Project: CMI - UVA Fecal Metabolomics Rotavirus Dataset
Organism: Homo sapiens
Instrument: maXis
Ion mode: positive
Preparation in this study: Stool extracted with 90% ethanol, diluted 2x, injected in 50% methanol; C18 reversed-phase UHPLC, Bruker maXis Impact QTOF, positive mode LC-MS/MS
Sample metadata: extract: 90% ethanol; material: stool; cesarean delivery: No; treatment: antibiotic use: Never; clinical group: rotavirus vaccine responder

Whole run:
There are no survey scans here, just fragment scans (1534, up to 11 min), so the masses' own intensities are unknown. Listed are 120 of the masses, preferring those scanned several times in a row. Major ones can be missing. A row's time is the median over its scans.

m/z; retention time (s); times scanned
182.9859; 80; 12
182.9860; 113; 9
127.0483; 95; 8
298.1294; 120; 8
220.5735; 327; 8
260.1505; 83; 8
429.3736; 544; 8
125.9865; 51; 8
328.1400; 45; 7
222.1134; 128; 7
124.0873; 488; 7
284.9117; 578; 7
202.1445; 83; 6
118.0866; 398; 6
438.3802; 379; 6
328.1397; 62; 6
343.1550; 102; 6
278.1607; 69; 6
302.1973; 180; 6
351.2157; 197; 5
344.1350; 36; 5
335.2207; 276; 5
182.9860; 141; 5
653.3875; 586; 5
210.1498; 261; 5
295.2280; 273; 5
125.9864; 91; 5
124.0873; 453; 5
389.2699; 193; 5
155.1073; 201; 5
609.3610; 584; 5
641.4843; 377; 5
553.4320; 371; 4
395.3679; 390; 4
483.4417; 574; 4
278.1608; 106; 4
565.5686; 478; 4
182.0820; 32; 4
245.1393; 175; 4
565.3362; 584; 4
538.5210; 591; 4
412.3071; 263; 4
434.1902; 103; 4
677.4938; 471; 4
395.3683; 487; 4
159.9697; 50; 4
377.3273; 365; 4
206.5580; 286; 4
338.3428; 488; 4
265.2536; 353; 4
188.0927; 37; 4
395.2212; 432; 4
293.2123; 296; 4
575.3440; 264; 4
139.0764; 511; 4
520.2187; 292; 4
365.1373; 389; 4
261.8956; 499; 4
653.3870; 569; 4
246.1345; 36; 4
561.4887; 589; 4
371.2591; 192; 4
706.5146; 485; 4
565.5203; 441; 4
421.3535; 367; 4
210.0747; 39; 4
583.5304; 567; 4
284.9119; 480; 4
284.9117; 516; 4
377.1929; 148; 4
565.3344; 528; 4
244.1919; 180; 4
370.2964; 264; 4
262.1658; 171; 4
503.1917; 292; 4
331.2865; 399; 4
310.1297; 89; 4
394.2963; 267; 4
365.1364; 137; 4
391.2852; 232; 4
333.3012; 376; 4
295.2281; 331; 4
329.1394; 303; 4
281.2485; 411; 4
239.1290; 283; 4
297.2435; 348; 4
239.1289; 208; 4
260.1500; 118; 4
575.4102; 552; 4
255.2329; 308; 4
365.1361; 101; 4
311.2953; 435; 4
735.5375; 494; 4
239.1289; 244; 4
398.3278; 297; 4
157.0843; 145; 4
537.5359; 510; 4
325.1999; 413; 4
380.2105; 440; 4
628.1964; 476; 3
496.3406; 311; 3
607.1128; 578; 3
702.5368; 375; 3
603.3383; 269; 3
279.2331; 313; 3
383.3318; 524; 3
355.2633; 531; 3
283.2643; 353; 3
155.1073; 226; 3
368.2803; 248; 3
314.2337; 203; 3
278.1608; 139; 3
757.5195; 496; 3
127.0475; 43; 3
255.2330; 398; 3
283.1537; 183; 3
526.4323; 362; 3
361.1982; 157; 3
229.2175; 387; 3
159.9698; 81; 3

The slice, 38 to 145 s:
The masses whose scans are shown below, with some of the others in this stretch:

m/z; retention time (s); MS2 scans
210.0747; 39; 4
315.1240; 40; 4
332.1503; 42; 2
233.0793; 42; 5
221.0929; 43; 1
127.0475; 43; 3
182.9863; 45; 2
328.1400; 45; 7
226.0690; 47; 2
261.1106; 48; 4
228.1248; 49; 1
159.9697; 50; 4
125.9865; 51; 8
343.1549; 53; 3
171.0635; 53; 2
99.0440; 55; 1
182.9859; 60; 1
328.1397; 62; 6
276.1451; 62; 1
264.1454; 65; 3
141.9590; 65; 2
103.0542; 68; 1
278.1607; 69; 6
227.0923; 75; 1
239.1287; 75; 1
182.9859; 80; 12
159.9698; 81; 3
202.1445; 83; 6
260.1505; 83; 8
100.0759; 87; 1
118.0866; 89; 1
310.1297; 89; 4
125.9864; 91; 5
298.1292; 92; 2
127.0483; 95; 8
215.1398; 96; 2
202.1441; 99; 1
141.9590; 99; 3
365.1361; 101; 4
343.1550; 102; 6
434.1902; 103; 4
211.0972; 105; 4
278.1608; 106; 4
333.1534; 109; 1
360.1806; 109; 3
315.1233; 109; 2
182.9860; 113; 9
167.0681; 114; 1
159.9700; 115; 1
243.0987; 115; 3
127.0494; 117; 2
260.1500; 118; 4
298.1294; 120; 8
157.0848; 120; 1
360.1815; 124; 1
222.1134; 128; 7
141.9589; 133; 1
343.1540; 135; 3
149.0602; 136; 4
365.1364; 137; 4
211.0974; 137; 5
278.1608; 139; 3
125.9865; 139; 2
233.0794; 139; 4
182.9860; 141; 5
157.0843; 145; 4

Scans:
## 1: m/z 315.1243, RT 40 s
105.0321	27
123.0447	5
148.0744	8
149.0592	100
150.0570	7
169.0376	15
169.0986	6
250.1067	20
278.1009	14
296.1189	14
Ion C18H19O5+, likely [M+H]+ of C18H18O5; structure open. This scan alone may not settle the call.
Ranked candidates for C18H18O5 [M+H]+:
- Diethylene glycol dibenzoate, O=C(OCCOCCOC(=O)c1ccccc1)c1ccccc1, p=31%
- none of these, p=69%
Fragment ions:
- 123.0447 C7H7O2+
- 149.0592 C9H9O2+

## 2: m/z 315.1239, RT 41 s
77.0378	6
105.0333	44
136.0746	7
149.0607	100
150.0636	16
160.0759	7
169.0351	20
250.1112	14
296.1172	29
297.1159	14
Ion C18H19O5+, likely [M+H]+ of C18H18O5; structure open.
Ranked candidates for C18H18O5 [M+H]+:
- Diethylene glycol dibenzoate, O=C(OCCOCCOC(=O)c1ccccc1)c1ccccc1, p=42%
- none of these, p=58%
Fragment ions:
- 105.0333 C7H5O+
- 149.0607 C9H9O2+

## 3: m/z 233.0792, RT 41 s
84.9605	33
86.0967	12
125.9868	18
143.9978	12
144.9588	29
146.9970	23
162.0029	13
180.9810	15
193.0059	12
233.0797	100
Small ions: 86.0967 C5H12N+. Possible markers: 86.0967 (leucine or isoleucine immonium). No formula scored well. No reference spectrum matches.

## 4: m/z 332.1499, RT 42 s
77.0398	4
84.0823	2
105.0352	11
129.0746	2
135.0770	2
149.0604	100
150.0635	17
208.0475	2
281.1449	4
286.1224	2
The ion is C18H22NO5+. This scan alone may not settle the call.
Fragment ions:
- 149.0604 C9H9O2+

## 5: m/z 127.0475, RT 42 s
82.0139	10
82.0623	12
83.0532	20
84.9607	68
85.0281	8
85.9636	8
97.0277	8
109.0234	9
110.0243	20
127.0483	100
No formula scored well. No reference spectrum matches.

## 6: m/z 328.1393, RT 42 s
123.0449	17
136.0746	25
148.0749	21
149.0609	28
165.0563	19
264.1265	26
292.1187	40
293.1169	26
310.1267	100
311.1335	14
Tentative composition C15H22NO7+.

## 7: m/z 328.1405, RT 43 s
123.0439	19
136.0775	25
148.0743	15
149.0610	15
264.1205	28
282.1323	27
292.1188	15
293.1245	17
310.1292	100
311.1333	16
Tentative composition C15H22NO7+.
Fragment ions:
- 123.0439 C7H7O2+
- 149.0610 C9H9O2+
- 292.1188 C15H18NO5+ loss of 2 H2O
- 310.1292 C15H20NO6+ loss of H2O

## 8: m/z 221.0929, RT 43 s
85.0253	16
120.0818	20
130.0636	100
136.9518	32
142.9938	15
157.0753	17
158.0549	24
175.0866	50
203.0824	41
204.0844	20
The ion is C11H13N2O3+.
Fragment ions:
- 120.0818 C8H10N+
- 175.0866 C10H11N2O+ loss of CH2O2
- 203.0824 C11H11N2O2+ loss of H2O

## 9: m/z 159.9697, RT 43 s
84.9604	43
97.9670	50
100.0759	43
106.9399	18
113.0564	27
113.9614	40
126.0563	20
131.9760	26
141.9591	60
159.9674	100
Losses from the precursor: H2O to 141.9591. No formula scored well. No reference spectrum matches.

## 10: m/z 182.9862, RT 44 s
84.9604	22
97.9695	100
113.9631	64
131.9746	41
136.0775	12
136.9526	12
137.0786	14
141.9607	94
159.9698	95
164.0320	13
Likely inorganic or metal-containing ion.

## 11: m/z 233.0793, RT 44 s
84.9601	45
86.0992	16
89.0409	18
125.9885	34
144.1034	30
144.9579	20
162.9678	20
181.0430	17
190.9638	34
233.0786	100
The ion is C11H14NaO4+. Another ion of the same compound would help confirm this. Some main peaks are unassigned, so the spectrum may be mixed.

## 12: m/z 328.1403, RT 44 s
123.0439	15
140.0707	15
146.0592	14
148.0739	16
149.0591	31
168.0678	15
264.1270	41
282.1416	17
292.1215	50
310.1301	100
The ion is C15H22NO7+. This scan alone may not settle the call.

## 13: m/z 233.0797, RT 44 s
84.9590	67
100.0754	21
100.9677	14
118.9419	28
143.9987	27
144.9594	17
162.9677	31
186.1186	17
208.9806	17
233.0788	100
Tentative composition C11H14NaO4+. Another ion of the same compound would help confirm this. Some main peaks are unassigned, so the spectrum may be mixed.

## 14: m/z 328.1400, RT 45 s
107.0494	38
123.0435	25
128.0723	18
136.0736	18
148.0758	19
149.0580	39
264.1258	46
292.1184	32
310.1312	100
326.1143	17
Tentative composition C15H22NO7+.

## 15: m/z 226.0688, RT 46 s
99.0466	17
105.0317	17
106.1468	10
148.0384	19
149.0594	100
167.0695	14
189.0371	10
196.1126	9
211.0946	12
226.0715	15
Tentative composition C8H13NNaO5+. Another ion of the same compound would help confirm this. Some main peaks are unassigned, so the spectrum may be mixed.

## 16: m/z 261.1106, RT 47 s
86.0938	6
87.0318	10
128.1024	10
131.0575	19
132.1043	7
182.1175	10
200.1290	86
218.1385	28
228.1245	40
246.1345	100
Tentative composition C13H18NaO4+. Another ion of the same compound would help confirm this. Some main peaks are unassigned, so the spectrum may be mixed.

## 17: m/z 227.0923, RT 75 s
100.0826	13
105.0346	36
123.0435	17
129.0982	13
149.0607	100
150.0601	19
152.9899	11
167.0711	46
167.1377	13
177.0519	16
The ion is C11H15O5+.
Ranked candidates for C11H14O5 [M+H]+:
- COC(=O)C1=COC(O)C2C1CC1OC12C, p=8%
- Genipin, COC(=O)C1=COC(O)C2C(CO)=CCC12, p=8%
- none of these, p=84%
Fragment ions:
- 105.0346 C7H5O+
- 123.0435 C7H7O2+
- 149.0607 C9H9O2+ loss of C2H6O3
- 167.0711 C9H11O3+ loss of C2H4O2

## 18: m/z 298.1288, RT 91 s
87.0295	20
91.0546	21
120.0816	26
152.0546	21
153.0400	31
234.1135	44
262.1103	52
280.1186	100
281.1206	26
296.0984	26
Ion C14H20NO6+, likely [M+H]+ of C14H19NO6; structure open.
Ranked candidates for C14H19NO6 [M+H]+:
- O=C(O)C(Cc1ccccc1)NCC1(O)OCC(O)C1O, p=22%
- O=C(O)C(Cc1ccccc1)NCC(=O)C(O)C(O)CO, p=10%
- none of these, p=68%
Fragment ions:
- 91.0546 C7H7+
- 120.0816 C8H10N+
- 153.0400 C4H9O6+
- 234.1135 C13H16NO3+ loss of CH2O2 + H2O
- 280.1186 C14H18NO5+ loss of H2O

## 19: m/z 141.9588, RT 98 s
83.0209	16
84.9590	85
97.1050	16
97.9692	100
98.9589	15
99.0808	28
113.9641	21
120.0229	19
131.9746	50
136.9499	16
Losses from the precursor: CO to 113.9641, CO2 to 97.9692. No formula scored well. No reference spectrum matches.

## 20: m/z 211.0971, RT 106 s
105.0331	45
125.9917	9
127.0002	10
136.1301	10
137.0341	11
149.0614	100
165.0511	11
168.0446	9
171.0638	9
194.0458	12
Tentative composition C11H15O4+. Some main peaks are unassigned, so the spectrum may be mixed.

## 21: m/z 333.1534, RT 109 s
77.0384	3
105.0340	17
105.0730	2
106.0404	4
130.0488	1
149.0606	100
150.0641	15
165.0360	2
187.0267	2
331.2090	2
[M+NH4]+ of C18H18O5, probably Diethylene glycol dibenzoate, O=C(OCCOCCOC(=O)c1ccccc1)c1ccccc1. What was isolated is the M+1 isotope of that ion.

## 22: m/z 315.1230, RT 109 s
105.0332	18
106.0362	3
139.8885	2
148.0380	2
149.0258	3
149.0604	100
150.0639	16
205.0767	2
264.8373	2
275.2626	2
Tentatively Diethylene glycol dibenzoate, O=C(OCCOCCOC(=O)c1ccccc1)c1ccccc1 or a related isomer (C18H18O5, [M+H]+). This scan alone may not settle the call.
Ranked candidates for C18H18O5 [M+H]+:
- Diethylene glycol dibenzoate, O=C(OCCOCCOC(=O)c1ccccc1)c1ccccc1, p=46%
- none of these, p=54%
Fragment ions:
- 105.0332 C7H5O+
- 149.0604 C9H9O2+

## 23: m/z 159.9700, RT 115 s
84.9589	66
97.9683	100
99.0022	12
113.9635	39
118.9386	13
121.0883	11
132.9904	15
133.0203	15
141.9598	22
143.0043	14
Likely inorganic or metal-containing ion.

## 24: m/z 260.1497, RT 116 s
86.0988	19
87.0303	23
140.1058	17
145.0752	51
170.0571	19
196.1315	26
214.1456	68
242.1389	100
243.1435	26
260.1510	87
Tentative composition C12H22NO5+.

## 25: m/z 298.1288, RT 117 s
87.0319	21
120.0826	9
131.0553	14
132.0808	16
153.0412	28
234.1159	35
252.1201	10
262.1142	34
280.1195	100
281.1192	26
Tentative composition C14H20NO6+.
Fragment ions:
- 132.0808 C9H10N+
- 280.1195 C14H18NO5+ loss of H2O

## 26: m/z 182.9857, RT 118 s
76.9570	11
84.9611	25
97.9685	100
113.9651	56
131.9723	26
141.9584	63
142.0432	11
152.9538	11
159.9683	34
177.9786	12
Likely inorganic or metal-containing ion.

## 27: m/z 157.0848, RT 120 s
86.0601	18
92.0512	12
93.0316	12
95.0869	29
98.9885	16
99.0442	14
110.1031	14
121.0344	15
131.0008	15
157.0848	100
Small ions: 99.0442 C5H7O2+, 86.0601 C4H8NO+. No formula scored well. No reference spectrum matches.

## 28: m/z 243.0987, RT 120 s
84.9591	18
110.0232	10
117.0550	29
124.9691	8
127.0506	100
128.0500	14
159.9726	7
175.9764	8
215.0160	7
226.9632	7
Ion C10H15N2O5+, likely [M+H]+ of C10H14N2O5; structure open.
Ranked candidates for C10H14N2O5 [M+H]+:
- Thymidine, Cc1cn(C2CC(O)C(CO)O2)c(=O)[nH]c1=O, p=24%
- 5-Methyl-3-deoxyuridine, Cc1cn(C2OC(CO)CC2O)c(=O)[nH]c1=O, p=4%
- none of these, p=72%
Fragment ions:
- 110.0232 C5H4NO2+
- 117.0550 C5H9O3+
- 127.0506 C5H7N2O2+
- 128.0500 C9H6N+

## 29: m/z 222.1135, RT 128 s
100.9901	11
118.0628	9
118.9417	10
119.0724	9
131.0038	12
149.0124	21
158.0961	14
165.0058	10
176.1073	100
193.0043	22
Ion C12H16NO3+, likely [M+H]+ of C12H15NO3; structure open.
Fragment ions:
- 158.0961 C11H12N+ loss of CH2O2 + H2O
- 176.1073 C11H14NO+ loss of CH2O2

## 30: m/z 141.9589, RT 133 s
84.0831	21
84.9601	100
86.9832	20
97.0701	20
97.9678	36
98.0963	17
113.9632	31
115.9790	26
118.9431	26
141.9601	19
Likely inorganic or metal-containing ion. This scan alone may not settle the call.

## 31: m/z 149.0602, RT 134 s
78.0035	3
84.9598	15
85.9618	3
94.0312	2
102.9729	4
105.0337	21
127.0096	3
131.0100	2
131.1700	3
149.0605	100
The ion is C9H9O2+. Possibly formed in the source.

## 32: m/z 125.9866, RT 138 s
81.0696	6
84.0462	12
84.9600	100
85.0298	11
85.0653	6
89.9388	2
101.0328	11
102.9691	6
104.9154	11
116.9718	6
Likely inorganic or metal-containing ion.

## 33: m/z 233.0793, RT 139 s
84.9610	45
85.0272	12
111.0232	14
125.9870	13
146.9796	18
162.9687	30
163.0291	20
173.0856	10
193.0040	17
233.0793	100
Tentative composition C11H14NaO4+. Another ion of the same compound would help confirm this. Some main peaks are unassigned, so the spectrum may be mixed.

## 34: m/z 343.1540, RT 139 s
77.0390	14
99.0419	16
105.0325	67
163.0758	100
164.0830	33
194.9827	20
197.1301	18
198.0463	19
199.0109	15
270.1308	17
Likely Di(propylene glycol) dibenzoate, CC(COCC(C)OC(=O)c1ccccc1)OC(=O)c1ccccc1 or a close isomer (C20H22O5, [M+H]+).

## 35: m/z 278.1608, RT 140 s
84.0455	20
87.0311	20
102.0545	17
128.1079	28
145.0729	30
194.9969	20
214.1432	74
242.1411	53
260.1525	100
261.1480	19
The ion is C12H24NO6+. This scan alone may not settle the call.

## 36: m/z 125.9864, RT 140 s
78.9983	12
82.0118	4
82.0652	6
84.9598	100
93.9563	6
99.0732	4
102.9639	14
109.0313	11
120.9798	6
Likely inorganic or metal-containing ion. This scan alone may not settle the call.

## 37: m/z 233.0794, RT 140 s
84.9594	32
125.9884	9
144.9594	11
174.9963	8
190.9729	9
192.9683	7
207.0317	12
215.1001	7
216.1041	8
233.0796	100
Tentative composition C11H14NaO4+. Another ion of the same compound would help confirm this.

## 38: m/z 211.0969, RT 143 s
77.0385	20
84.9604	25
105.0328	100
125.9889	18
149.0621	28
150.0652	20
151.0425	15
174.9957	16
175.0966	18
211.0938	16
Tentative composition C11H15O4+. Some main peaks are unassigned, so the spectrum may be mixed.

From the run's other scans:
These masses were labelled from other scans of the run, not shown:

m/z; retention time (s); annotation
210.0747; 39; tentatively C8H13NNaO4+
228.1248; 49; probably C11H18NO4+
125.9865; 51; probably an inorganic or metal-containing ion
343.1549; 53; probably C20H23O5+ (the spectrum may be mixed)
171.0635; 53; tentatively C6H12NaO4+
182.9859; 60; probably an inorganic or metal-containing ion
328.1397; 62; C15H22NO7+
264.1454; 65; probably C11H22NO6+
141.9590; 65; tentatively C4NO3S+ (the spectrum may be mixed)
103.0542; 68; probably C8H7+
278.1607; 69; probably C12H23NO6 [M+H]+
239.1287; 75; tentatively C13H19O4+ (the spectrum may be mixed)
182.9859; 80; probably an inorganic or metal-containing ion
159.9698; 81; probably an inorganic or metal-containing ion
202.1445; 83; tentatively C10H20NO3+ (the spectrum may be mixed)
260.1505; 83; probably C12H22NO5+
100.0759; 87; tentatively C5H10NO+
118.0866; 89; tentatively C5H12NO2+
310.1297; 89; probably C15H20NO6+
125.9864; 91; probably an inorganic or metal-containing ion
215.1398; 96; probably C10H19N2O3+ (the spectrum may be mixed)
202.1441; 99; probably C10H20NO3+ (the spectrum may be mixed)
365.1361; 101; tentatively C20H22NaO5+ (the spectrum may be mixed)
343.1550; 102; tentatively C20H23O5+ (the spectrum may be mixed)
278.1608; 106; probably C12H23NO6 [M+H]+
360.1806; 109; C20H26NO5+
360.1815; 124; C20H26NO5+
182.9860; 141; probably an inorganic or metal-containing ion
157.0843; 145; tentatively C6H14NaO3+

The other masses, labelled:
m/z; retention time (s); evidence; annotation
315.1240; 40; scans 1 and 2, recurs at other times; probably C18H18O5 [M+H]+ (perhaps background, or a peak's tail)
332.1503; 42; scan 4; probably C18H22NO5+
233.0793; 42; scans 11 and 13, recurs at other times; probably C11H14NaO4+ (the spectrum may be mixed) (perhaps background, or a peak's tail)
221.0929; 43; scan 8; C11H13N2O3+
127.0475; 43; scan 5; unknown
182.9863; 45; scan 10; probably an inorganic or metal-containing ion
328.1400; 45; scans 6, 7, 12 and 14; tentatively C15H22NO7+
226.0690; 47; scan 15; tentatively C8H13NNaO5+ (the spectrum may be mixed)
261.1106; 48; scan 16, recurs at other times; tentatively C13H18NaO4+ (the spectrum may be mixed) (perhaps background, or a peak's tail)
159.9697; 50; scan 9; unknown
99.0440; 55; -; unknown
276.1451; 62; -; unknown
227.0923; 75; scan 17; C11H15O5+
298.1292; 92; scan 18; probably C14H19NO6 [M+H]+
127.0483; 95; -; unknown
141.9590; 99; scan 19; unknown
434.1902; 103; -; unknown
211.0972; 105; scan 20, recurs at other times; tentatively C11H15O4+ (the spectrum may be mixed) (perhaps background, or a peak's tail)
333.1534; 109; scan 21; perhaps an isotope peak of C18H22NO5+
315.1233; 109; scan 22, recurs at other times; tentatively Diethylene glycol dibenzoate or an isomer, C18H18O5 [M+H]+, usually a lab contaminant (perhaps background, or a peak's tail)
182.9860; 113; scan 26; probably an inorganic or metal-containing ion
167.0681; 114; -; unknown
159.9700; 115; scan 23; probably an inorganic or metal-containing ion
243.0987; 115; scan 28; probably C10H14N2O5 [M+H]+
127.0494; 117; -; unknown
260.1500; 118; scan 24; tentatively C12H22NO5+
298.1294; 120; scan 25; tentatively C14H20NO6+
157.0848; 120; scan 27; unknown
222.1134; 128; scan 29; probably C12H15NO3 [M+H]+
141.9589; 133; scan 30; probably an inorganic or metal-containing ion
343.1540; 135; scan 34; likely Di(propylene glycol) dibenzoate or an isomer, C20H22O5 [M+H]+, usually a lab contaminant
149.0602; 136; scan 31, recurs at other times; probably C9H9O2+ (perhaps background, or a peak's tail)
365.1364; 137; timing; probably [M+Na]+ of the molecule that gives 343.1540 (likely Di(propylene glycol) dibenzoate or an isomer), usually a lab contaminant
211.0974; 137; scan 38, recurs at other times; tentatively C11H15O4+ (the spectrum may be mixed) (perhaps background, or a peak's tail)
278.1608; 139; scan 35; probably C12H24NO6+
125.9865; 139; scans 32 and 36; probably an inorganic or metal-containing ion
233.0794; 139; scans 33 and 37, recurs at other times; tentatively C11H14NaO4+ (the spectrum may be mixed) (perhaps background, or a peak's tail)

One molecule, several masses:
- At 135 s, 2 masses probably come from one molecule, likely Di(propylene glycol) dibenzoate or an isomer (C20H22O5), usually a lab contaminant: 343.1540 [M+H]+ and 365.1364 [M+Na]+.